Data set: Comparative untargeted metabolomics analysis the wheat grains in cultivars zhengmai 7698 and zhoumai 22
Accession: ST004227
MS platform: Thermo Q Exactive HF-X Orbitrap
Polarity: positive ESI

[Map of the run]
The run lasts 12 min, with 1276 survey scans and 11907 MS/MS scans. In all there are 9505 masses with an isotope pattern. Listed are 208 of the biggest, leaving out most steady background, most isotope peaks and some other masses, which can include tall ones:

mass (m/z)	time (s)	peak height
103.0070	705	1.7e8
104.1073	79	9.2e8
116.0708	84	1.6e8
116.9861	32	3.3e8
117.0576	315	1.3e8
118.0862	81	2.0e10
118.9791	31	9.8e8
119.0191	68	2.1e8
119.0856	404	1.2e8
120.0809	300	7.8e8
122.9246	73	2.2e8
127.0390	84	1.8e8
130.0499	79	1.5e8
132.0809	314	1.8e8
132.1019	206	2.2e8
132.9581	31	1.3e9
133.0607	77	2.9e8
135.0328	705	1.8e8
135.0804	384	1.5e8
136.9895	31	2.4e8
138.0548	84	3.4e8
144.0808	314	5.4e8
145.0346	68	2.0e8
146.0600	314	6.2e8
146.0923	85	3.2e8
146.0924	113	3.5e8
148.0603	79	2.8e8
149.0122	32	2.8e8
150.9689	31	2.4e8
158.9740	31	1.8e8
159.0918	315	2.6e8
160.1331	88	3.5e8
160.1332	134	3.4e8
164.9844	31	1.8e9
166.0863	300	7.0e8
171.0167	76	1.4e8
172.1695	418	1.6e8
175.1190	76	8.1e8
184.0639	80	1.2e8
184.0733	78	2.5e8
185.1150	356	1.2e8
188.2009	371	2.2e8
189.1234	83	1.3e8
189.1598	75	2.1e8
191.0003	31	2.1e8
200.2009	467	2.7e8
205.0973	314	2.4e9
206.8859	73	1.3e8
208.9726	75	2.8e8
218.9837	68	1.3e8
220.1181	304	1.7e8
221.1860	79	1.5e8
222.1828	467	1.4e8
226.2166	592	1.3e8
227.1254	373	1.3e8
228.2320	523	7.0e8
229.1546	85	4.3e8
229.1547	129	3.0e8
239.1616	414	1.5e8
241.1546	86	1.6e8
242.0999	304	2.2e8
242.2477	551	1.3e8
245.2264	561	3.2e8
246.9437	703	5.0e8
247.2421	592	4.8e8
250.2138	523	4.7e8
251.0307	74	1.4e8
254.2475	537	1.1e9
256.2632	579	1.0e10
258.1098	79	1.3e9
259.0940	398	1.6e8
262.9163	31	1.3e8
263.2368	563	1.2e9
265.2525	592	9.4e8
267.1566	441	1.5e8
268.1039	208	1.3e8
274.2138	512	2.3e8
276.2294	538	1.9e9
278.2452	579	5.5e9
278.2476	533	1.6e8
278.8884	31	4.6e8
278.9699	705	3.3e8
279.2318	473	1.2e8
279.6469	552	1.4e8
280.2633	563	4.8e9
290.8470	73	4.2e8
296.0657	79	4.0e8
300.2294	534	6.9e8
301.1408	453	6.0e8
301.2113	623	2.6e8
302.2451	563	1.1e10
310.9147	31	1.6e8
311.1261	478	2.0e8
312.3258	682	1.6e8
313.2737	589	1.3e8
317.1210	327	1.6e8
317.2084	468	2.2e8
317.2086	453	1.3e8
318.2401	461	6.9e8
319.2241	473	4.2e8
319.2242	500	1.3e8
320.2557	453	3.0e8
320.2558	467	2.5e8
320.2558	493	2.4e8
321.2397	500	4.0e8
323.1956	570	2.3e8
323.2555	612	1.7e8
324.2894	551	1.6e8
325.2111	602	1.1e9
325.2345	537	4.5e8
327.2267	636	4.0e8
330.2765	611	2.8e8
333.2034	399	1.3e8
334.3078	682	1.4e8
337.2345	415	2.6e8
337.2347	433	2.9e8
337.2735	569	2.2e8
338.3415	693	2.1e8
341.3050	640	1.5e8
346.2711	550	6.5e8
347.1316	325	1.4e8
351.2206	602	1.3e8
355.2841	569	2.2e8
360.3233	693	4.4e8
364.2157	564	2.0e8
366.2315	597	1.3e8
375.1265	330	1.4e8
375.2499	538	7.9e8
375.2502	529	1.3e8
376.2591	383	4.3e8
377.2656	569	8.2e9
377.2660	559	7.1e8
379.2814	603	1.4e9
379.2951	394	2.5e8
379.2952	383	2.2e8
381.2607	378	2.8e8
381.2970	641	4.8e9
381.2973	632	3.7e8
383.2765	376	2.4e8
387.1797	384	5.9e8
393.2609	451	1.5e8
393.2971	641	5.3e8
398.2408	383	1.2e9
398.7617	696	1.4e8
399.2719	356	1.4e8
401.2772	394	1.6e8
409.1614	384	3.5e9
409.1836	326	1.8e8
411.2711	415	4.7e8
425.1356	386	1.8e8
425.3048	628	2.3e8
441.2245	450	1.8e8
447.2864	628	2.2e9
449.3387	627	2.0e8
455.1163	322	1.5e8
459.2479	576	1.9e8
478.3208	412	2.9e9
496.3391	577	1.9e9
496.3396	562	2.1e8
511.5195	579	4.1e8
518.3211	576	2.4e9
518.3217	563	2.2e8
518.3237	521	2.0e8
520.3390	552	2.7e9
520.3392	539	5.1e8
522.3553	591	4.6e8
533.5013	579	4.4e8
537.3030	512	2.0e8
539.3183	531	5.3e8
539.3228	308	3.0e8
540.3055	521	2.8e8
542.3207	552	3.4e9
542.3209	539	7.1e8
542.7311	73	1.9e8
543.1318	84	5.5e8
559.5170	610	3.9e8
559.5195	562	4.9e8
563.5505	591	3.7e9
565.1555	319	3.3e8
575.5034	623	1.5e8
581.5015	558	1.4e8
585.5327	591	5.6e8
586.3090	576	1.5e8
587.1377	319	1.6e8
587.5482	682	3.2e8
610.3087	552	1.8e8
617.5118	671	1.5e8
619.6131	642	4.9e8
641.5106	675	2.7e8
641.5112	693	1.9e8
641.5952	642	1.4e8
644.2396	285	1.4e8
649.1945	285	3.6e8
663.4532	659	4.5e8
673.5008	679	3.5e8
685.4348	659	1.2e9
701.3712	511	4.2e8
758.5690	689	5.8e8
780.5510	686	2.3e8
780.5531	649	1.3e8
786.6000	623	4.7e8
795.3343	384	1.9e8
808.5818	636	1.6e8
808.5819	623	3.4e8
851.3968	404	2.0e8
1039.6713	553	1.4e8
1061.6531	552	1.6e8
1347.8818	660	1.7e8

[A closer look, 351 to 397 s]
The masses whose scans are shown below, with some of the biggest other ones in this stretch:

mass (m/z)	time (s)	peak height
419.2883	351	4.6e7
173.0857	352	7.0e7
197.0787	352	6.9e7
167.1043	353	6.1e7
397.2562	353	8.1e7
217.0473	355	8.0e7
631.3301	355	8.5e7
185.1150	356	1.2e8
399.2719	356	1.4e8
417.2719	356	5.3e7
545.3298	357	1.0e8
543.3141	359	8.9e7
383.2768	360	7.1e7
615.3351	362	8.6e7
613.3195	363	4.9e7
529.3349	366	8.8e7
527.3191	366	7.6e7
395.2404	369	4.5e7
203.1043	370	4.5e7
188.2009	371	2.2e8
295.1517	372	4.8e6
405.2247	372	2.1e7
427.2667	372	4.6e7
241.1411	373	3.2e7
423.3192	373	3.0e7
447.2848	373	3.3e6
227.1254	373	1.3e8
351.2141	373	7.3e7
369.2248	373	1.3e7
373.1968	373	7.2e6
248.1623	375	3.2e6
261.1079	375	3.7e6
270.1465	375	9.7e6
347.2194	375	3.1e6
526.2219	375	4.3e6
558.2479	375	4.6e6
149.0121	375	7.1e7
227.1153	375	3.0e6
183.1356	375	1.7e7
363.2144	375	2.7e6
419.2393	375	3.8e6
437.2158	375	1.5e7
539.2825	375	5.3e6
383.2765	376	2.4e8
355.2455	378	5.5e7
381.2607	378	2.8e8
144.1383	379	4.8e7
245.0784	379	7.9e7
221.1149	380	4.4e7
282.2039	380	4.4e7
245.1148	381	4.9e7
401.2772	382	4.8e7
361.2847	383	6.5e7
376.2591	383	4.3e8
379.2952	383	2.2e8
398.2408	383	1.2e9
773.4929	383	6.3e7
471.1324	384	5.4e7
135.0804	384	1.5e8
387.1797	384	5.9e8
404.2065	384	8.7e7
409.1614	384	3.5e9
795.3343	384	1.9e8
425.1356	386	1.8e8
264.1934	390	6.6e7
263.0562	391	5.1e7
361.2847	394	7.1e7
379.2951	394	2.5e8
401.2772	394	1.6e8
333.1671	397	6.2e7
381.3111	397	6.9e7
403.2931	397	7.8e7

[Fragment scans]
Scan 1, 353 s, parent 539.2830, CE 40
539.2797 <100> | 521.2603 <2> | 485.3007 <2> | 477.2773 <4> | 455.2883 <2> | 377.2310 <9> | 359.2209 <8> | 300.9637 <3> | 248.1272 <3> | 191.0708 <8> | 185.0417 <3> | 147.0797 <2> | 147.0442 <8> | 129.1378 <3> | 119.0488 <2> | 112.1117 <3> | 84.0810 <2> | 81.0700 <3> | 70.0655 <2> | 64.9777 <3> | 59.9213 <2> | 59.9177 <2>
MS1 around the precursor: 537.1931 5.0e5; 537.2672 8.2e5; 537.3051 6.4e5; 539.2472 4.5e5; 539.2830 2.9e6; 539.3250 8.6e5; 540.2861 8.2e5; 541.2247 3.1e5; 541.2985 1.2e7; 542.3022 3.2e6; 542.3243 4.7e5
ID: Losses from the precursor: C6H10O5 to 377.2310, C6H12O6 to 359.2209. Fragments with one fitting formula: 112.1117 C7H14N+, 84.0810 C5H10N+, 81.0700 C6H9+, 70.0655 C4H8N+.

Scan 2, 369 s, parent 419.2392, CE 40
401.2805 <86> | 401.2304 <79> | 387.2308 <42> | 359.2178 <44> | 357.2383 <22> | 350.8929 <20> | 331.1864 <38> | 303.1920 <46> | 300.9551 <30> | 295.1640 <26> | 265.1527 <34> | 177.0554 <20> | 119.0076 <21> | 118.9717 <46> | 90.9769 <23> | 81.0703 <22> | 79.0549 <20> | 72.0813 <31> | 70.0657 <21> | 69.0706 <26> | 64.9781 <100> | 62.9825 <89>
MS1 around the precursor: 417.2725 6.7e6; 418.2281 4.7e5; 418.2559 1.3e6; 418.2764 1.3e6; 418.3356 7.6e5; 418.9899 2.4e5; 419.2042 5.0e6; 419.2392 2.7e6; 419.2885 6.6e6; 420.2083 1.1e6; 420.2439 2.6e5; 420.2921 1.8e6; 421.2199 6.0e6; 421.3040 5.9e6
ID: Losses from the precursor: H2O to 401.2304, C2H4O2 to 359.2178. Fragments with one fitting formula: 81.0703 C6H9+, 79.0549 C6H7+, 72.0813 C4H10N+, 70.0657 C4H8N+, 69.0706 C5H9+. The spectrum may be mixed.

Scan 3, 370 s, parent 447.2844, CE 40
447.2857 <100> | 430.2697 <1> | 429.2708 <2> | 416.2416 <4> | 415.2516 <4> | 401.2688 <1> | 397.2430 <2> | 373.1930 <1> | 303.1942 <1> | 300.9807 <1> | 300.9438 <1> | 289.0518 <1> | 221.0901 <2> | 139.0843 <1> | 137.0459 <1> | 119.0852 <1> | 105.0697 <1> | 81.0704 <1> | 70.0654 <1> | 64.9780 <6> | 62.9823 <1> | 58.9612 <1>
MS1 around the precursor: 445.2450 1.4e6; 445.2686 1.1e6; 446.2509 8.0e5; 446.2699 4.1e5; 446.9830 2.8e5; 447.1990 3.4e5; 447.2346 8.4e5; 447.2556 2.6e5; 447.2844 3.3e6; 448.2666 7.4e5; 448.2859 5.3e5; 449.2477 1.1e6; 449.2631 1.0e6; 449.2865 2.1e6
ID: Fragments with one fitting formula: 119.0852 C9H11+, 105.0697 C8H9+, 81.0704 C6H9+, 70.0654 C4H8N+.

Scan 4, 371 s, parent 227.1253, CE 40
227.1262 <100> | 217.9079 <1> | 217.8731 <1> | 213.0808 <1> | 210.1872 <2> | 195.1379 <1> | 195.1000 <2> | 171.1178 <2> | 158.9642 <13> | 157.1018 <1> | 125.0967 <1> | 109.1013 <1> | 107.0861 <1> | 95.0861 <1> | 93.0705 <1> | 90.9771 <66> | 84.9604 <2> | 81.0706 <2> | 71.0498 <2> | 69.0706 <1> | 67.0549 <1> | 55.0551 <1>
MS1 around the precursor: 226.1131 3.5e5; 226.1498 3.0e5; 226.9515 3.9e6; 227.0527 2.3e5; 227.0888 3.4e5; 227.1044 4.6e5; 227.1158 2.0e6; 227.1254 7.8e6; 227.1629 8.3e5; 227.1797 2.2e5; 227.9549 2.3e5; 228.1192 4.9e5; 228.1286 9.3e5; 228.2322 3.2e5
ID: Ion formula probably C10H20NaO4+. This scan alone may not settle the call. The spectrum may be mixed.

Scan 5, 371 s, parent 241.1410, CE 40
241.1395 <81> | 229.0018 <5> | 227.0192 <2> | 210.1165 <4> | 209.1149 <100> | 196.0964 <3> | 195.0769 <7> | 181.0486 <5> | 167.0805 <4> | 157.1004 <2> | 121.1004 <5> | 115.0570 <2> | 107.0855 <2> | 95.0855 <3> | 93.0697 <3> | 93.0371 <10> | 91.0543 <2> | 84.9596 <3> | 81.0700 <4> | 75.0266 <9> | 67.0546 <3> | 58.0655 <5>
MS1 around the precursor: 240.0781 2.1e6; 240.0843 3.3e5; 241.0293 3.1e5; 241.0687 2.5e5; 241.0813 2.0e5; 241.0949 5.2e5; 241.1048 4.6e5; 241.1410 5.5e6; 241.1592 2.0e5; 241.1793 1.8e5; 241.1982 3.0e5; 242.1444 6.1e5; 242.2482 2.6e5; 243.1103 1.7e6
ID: Losses from the precursor: CH4O to 209.1149.

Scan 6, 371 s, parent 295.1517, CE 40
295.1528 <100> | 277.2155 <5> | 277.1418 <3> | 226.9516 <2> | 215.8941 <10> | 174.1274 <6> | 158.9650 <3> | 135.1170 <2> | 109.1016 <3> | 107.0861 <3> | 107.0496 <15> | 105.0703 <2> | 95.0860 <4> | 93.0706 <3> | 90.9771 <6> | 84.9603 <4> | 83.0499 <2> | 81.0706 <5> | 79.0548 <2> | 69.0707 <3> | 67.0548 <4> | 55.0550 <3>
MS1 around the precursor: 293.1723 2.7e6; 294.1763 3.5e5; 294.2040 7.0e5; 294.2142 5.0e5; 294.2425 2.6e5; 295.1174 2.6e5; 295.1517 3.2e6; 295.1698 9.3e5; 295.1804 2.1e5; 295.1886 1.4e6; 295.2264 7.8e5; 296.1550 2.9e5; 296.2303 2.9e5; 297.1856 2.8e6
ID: Ion C14H24NaO5+, likely [M+Na]+ of C14H24O5; structure open. The spectrum may be mixed.
Annotated peaks:
- m/z 55.0550 C4H7+
- m/z 67.0548 C5H7+
- m/z 69.0707 C5H9+
- m/z 79.0548 C6H7+
- m/z 81.0706 C6H9+
- m/z 83.0499 C5H7O+
- m/z 93.0706 C7H9+
- m/z 95.0860 C7H11+
- m/z 105.0703 C8H9+
- m/z 107.0496 C7H7O+
- m/z 107.0861 C8H11+
- m/z 109.1016 C8H13+
- m/z 135.1170 C10H15+
- m/z 277.1418 C14H22NaO4+ (loss of H2O)
- m/z 295.1528 precursor

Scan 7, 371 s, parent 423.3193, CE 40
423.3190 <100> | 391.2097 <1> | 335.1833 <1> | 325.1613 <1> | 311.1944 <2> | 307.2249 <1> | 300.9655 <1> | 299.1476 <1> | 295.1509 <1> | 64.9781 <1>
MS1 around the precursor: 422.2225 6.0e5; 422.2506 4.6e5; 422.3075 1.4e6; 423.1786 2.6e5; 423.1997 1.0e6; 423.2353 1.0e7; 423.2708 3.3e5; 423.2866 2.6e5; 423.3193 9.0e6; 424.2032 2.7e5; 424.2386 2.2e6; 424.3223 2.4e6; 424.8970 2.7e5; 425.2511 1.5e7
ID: Ion formula C22H44N2NaO4+; adduct and structure open. Another ion of the same compound would help confirm this. The spectrum may be mixed.

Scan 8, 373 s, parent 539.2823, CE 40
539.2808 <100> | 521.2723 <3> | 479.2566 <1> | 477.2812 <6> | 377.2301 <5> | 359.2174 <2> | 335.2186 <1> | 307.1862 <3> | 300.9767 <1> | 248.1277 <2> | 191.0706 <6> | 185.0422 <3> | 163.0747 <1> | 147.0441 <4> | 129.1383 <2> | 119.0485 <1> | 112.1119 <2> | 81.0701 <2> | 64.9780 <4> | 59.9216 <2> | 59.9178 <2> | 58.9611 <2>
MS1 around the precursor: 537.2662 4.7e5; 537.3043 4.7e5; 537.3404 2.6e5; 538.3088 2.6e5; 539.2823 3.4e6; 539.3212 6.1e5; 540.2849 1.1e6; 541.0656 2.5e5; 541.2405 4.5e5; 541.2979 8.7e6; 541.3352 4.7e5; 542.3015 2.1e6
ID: Losses from the precursor: H2O to 521.2723, C6H10O5 to 377.2301. Fragments with one fitting formula: 129.1383 C7H17N2+, 112.1119 C7H14N+, 81.0701 C6H9+. Candidate ion formulas, none certain: C24H39N6O8+ 0.14.

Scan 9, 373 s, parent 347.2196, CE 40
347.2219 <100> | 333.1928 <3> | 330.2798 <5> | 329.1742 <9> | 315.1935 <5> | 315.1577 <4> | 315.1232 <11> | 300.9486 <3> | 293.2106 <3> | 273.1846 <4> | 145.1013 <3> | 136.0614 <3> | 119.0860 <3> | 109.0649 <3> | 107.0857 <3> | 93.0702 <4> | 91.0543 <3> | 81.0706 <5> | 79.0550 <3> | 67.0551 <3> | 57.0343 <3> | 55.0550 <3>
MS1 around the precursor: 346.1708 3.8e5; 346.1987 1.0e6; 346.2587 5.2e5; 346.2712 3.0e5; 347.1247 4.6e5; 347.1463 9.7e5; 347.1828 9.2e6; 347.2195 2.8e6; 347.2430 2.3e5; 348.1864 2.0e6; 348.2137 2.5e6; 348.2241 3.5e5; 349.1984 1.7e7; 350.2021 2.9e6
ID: Ion formula probably C19H32NaO4+. Another ion of the same compound would help confirm this. The spectrum may be mixed.
Annotated peaks:
- m/z 55.0550 C4H7+
- m/z 57.0343 C3H5O+
- m/z 67.0551 C5H7+
- m/z 79.0550 C6H7+
- m/z 81.0706 C6H9+
- m/z 91.0543 C7H7+
- m/z 93.0702 C7H9+
- m/z 107.0857 C8H11+
- m/z 109.0649 C7H9O+
- m/z 119.0860 C9H11+
- m/z 145.1013 C11H13+
- m/z 273.1846 C18H25O2+
- m/z 315.1935 C18H28NaO3+ (loss of CH4O)
- m/z 347.2219 precursor

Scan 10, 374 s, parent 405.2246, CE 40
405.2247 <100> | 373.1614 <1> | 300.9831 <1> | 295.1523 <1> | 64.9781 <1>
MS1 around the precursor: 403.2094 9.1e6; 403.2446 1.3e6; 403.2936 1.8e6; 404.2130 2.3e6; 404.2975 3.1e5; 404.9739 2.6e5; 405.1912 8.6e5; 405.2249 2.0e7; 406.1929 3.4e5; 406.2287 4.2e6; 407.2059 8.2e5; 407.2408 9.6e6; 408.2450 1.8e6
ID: Ion formula probably C21H34NaO6+. This scan alone may not settle the call.

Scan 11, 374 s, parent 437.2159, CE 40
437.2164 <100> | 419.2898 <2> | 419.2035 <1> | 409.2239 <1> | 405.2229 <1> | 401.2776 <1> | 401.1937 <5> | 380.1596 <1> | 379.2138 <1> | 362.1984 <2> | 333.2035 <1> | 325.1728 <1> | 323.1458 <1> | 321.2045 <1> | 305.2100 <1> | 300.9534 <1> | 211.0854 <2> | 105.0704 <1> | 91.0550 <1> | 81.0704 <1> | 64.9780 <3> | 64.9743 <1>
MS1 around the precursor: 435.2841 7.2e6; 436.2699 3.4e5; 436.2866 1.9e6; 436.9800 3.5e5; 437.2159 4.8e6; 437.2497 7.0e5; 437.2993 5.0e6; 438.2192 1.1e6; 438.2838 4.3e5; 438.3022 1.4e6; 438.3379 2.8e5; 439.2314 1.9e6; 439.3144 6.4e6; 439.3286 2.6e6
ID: Fragments with one fitting formula: 105.0704 C8H9+, 91.0550 C7H7+, 81.0704 C6H9+. The spectrum may be mixed.

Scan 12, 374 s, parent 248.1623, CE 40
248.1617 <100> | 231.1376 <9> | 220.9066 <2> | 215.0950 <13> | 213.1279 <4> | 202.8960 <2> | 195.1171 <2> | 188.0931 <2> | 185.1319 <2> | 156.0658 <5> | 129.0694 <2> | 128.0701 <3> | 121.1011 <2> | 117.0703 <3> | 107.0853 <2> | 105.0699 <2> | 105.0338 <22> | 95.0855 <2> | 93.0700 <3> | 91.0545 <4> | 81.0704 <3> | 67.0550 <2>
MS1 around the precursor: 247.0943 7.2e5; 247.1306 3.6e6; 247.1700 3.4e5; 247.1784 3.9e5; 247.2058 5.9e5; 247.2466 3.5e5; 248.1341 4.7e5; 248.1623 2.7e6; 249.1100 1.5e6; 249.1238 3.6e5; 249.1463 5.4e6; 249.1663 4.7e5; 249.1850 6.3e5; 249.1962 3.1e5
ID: Ion formula probably C13H23NNaO2+. Another ion of the same compound would help confirm this.
Annotated peaks:
- m/z 67.0550 C5H7+
- m/z 81.0704 C6H9+
- m/z 91.0545 C7H7+
- m/z 93.0700 C7H9+
- m/z 95.0855 C7H11+
- m/z 105.0338 C7H5O+
- m/z 105.0699 C8H9+
- m/z 107.0853 C8H11+
- m/z 117.0703 C9H9+
- m/z 121.1011 C9H13+
- m/z 128.0701 C6H10NO2+
- m/z 129.0694 C10H9+
- m/z 248.1617 precursor

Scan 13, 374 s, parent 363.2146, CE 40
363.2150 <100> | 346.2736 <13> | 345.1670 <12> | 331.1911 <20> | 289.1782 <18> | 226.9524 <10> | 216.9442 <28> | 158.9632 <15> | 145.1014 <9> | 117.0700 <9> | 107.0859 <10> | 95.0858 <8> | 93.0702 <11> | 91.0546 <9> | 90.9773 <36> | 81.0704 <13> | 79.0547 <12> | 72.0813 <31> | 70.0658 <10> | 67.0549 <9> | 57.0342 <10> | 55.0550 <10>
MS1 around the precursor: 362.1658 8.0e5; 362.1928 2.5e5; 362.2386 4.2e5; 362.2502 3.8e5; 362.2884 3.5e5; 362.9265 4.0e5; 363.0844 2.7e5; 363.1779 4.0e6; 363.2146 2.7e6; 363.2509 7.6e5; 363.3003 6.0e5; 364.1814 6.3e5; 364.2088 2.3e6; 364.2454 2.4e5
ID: Fragments with one fitting formula: 145.1014 C11H13+, 117.0700 C9H9+, 107.0859 C8H11+, 95.0858 C7H11+, 93.0702 C7H9+, 91.0546 C7H7+, 81.0704 C6H9+, 79.0547 C6H7+, 72.0813 C4H10N+, 70.0658 C4H8N+, 67.0549 C5H7+, 57.0342 C3H5O+, 55.0550 C4H7+. The spectrum may be mixed.

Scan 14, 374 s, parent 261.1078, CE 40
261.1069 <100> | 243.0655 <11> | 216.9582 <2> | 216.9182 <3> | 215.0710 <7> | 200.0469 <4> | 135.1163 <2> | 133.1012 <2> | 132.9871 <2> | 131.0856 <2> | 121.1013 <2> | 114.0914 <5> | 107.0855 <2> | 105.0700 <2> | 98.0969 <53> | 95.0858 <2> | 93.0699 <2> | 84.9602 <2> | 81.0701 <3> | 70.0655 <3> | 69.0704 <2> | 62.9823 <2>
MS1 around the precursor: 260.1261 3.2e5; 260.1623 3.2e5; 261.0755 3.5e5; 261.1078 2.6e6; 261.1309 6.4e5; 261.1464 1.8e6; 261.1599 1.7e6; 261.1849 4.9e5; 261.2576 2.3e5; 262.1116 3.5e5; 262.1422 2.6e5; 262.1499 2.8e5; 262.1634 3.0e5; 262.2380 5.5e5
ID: Fragments with one fitting formula: 98.0969 C6H12N+, 81.0701 C6H9+. The spectrum may be mixed.

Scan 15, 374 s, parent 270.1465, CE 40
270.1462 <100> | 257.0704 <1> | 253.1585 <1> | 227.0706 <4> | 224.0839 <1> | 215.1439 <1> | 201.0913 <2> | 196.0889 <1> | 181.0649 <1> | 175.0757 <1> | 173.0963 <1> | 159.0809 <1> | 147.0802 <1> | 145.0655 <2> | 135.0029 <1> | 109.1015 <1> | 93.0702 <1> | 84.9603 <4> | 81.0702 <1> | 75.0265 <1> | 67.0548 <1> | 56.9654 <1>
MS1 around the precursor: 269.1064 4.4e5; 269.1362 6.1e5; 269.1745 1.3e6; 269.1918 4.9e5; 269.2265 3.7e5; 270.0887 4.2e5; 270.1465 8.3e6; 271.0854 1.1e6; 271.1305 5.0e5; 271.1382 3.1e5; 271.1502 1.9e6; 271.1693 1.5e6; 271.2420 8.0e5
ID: Fragments with one fitting formula: 109.1015 C8H13+, 93.0702 C7H9+, 81.0702 C6H9+, 67.0548 C5H7+.

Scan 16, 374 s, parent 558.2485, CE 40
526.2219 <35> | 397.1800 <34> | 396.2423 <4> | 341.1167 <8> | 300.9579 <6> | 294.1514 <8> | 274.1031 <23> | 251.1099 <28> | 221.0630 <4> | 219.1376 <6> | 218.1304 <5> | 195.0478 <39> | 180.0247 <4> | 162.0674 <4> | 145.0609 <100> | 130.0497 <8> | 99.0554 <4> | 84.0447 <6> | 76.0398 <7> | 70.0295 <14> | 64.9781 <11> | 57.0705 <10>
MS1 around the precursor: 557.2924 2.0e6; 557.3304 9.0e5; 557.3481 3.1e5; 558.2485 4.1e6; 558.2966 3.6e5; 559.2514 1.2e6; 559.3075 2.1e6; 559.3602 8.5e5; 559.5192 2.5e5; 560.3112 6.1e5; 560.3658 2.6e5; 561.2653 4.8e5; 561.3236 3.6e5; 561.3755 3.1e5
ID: Losses from the precursor: CH4O to 526.2219. Fragments with one fitting formula: 145.0609 C5H9N2O3+, 130.0497 C5H8NO3+, 84.0447 C4H6NO+, 76.0398 C2H6NO2+, 70.0295 C3H4NO+, 57.0705 C4H9+.

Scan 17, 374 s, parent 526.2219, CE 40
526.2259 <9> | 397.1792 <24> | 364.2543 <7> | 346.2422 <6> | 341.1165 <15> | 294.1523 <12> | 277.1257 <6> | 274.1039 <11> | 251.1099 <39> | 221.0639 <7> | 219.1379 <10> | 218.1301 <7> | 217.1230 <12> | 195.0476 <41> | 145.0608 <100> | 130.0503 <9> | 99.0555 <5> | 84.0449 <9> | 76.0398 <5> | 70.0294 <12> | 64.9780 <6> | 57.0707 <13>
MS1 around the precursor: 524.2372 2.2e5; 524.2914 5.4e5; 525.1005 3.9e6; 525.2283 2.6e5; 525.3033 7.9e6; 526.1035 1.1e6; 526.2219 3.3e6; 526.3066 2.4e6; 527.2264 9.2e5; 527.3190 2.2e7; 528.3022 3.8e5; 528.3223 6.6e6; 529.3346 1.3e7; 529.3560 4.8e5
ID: Fragments with one fitting formula: 145.0608 C5H9N2O3+, 130.0503 C5H8NO3+, 99.0555 C4H7N2O+, 84.0449 C4H6NO+, 70.0294 C3H4NO+, 57.0707 C4H9+. Candidate ion formulas, none certain: C24H36N3O8S+ 0.17. The spectrum may be mixed.

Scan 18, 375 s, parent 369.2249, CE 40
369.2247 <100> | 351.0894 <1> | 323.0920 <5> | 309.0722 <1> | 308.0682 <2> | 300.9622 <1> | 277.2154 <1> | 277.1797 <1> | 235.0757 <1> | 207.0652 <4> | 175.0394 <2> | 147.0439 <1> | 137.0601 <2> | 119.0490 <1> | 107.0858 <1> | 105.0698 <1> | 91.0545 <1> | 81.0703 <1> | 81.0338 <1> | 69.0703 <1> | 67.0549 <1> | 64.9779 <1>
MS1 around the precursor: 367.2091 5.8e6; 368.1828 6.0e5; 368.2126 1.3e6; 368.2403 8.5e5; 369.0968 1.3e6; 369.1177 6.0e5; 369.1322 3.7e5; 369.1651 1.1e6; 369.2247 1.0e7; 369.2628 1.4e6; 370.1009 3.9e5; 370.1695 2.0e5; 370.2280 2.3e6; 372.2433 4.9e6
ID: Ion formula probably C18H34NaO6+. Another ion of the same compound would help confirm this.

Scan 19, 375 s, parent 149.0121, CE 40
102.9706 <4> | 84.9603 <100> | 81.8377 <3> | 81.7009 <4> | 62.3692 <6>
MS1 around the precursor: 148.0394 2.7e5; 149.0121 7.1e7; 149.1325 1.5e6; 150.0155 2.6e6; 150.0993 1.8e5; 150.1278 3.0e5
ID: Likely calcium adduct ion: CaC3H9O4+.

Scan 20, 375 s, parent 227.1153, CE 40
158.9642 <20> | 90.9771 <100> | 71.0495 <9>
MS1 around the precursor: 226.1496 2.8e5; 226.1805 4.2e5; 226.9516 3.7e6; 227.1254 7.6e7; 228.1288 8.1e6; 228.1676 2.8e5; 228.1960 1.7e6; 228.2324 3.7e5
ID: Ion formula C12H16N2NaO+; adduct and structure open. Another ion of the same compound would help confirm this. The spectrum may be mixed.

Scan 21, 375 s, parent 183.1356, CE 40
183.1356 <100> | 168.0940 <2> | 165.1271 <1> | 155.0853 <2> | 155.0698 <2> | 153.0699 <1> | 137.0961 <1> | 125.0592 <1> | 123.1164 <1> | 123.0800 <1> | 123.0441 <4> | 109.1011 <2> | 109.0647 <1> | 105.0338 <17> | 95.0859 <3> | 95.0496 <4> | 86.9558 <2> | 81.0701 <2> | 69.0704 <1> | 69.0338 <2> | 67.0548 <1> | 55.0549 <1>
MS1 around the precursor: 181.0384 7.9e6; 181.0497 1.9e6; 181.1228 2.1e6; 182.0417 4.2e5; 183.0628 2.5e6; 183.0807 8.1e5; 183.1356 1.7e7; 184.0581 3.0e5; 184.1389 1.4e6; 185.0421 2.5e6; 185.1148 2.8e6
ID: Fragments with one fitting formula: 109.1011 C8H13+.

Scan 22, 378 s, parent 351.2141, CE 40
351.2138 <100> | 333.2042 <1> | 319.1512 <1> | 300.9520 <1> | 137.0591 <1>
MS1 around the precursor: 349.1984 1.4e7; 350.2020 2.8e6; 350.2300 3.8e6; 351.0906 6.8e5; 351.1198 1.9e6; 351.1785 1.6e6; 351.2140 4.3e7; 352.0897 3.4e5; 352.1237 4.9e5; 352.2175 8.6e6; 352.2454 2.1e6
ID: Ion C18H32NaO5+, likely [M+Na]+ of C18H32O5; structure open. This scan alone may not settle the call.
Annotated peaks:
- m/z 137.0591 C8H9O2+
- m/z 333.2042 C18H30NaO4+ (loss of H2O)
- m/z 351.2138 precursor

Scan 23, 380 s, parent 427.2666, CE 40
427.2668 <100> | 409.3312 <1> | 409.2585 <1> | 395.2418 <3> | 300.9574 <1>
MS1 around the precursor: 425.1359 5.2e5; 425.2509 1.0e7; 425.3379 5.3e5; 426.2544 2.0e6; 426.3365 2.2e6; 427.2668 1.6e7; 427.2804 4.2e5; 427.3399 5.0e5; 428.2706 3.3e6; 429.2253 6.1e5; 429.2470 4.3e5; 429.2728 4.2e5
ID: Ion formula probably C21H40NaO7+.
Annotated peaks:
- m/z 395.2418 C20H36NaO6+ (loss of CH4O)
- m/z 409.2585 C21H38NaO6+ (loss of H2O)
- m/z 427.2668 precursor

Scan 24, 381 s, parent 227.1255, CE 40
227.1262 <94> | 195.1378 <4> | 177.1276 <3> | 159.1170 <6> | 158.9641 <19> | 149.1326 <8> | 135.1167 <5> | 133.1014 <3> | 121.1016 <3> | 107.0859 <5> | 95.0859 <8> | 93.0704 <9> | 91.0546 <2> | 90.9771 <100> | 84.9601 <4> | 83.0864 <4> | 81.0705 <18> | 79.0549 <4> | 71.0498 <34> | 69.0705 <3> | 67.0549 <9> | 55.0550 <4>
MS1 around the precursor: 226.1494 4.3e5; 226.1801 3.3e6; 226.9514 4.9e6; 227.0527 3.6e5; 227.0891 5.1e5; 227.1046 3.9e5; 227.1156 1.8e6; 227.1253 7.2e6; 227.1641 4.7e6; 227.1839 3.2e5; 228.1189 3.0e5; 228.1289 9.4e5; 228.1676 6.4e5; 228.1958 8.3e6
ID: Ion formula probably C10H20NaO4+. Another ion of the same compound would help confirm this. The spectrum may be mixed.

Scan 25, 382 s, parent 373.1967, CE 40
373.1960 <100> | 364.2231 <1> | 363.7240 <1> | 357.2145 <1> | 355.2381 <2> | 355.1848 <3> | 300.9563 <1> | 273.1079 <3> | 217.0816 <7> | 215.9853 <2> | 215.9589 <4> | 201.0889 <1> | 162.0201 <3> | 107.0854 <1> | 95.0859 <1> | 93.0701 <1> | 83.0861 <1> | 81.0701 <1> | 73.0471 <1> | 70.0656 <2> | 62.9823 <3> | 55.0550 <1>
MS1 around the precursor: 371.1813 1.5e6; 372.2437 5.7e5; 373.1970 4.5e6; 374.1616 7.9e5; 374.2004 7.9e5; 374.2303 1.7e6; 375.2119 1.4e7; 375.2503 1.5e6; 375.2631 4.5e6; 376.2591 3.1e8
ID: Elutes with scan 22, and the two masses fit one molecule, C18H32O5, as [M+Na]+ there and [M+2Na-H]+ here. From this scan alone: Fragments with one fitting formula: 107.0854 C8H11+, 95.0859 C7H11+, 93.0701 C7H9+, 83.0861 C6H11+, 81.0701 C6H9+, 70.0656 C4H8N+, 55.0550 C4H7+.

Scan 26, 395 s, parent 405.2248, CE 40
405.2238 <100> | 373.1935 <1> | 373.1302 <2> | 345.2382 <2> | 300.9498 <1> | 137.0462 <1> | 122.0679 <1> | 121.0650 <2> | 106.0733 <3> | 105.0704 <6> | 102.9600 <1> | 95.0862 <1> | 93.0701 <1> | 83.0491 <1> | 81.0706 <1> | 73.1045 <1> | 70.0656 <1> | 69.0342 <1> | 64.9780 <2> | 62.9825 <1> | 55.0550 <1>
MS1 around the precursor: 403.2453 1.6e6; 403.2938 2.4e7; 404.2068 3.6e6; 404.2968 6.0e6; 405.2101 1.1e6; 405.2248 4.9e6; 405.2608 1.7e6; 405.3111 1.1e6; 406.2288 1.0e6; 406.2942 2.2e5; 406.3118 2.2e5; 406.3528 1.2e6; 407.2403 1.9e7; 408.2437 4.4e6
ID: Fragments with one fitting formula: 137.0462 C5H5N4O+, 121.0650 C8H9O+, 105.0704 C8H9+, 95.0862 C7H11+, 93.0701 C7H9+, 81.0706 C6H9+, 70.0656 C4H8N+, 69.0342 C4H5O+, 55.0550 C4H7+.

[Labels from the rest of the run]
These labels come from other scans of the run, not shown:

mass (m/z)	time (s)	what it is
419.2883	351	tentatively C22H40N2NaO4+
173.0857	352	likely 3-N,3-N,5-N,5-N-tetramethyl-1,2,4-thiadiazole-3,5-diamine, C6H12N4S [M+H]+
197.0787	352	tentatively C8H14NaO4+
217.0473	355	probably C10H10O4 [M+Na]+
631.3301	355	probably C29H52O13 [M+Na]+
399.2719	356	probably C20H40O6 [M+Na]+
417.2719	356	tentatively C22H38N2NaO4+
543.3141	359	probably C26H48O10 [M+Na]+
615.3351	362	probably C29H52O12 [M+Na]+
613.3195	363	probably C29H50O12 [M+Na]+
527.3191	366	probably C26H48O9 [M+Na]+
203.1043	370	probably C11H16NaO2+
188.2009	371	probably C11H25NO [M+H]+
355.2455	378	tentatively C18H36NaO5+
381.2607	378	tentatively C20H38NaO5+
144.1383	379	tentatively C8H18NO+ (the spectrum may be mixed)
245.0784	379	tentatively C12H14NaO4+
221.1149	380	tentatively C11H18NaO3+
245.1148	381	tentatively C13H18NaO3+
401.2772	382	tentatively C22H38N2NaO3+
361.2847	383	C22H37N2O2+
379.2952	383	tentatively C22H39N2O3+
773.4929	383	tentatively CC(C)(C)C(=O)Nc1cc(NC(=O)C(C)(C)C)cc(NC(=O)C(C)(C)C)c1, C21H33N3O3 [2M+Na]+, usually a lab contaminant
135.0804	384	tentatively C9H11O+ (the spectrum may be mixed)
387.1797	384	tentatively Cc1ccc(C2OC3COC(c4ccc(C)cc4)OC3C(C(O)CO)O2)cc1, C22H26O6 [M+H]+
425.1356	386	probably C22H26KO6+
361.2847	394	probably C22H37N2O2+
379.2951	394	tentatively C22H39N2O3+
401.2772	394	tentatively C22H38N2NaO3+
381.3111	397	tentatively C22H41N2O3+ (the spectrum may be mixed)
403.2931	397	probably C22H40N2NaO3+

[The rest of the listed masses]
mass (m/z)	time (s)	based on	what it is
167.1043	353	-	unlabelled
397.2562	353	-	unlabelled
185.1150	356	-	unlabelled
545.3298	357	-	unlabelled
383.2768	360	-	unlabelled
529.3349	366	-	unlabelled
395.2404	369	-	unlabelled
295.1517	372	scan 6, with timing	C14H24NaO5+, probably an in-source fragment of the molecule that gives 405.2247 (tentatively C21H34NaO6+)
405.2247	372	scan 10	tentatively C21H34NaO6+
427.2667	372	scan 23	tentatively C21H40NaO7+
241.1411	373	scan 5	unlabelled
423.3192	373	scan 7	probably C22H44N2NaO4+ (the spectrum may be mixed)
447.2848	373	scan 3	unlabelled
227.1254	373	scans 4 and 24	tentatively C10H20NaO4+ (the spectrum may be mixed)
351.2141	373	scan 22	probably C18H32O5 [M+Na]+
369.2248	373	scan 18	tentatively C18H34NaO6+
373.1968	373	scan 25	unlabelled
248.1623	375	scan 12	tentatively C13H23NNaO2+
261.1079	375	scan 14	unlabelled
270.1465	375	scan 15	unlabelled
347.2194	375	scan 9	tentatively C19H32NaO4+ (the spectrum may be mixed)
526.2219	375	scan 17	unlabelled
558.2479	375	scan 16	unlabelled
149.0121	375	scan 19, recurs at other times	probably a calcium adduct ion (perhaps background, or a peak's tail)
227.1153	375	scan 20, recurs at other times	probably C12H16N2NaO+ (the spectrum may be mixed) (perhaps background, or a peak's tail)
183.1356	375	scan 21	unlabelled
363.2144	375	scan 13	unlabelled
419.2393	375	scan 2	unlabelled
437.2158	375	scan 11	unlabelled
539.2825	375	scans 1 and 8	unlabelled
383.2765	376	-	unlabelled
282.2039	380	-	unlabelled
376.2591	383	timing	probably [M+H]+ of the molecule that gives 773.4929 (C21H33N3O3), usually a lab contaminant
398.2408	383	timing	probably [M+Na]+ of the molecule that gives 773.4929 (C21H33N3O3), usually a lab contaminant
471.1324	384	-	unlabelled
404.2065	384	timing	probably [M+NH4]+ of the molecule that gives 387.1797 (C22H26O6)
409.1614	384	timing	probably [M+Na]+ of the molecule that gives 387.1797 (C22H26O6)
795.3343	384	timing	probably [2M+Na]+ of the molecule that gives 387.1797 (C22H26O6)
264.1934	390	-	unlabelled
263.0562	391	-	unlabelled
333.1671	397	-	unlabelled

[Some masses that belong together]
- At 383 s, 3 masses probably come from one molecule, tentatively CC(C)(C)C(=O)Nc1cc(NC(=O)C(C)(C)C)cc(NC(=O)C(C)(C)C)c1 (C21H33N3O3), usually a lab contaminant: 773.4929 [2M+Na]+, 376.2591 [M+H]+ and 398.2408 [M+Na]+.
- At 384 s, 4 masses probably come from one molecule, tentatively Cc1ccc(C2OC3COC(c4ccc(C)cc4)OC3C(C(O)CO)O2)cc1 (C22H26O6): 387.1797 [M+H]+, 409.1614 [M+Na]+, 404.2065 [M+NH4]+ and 795.3343 [2M+Na]+.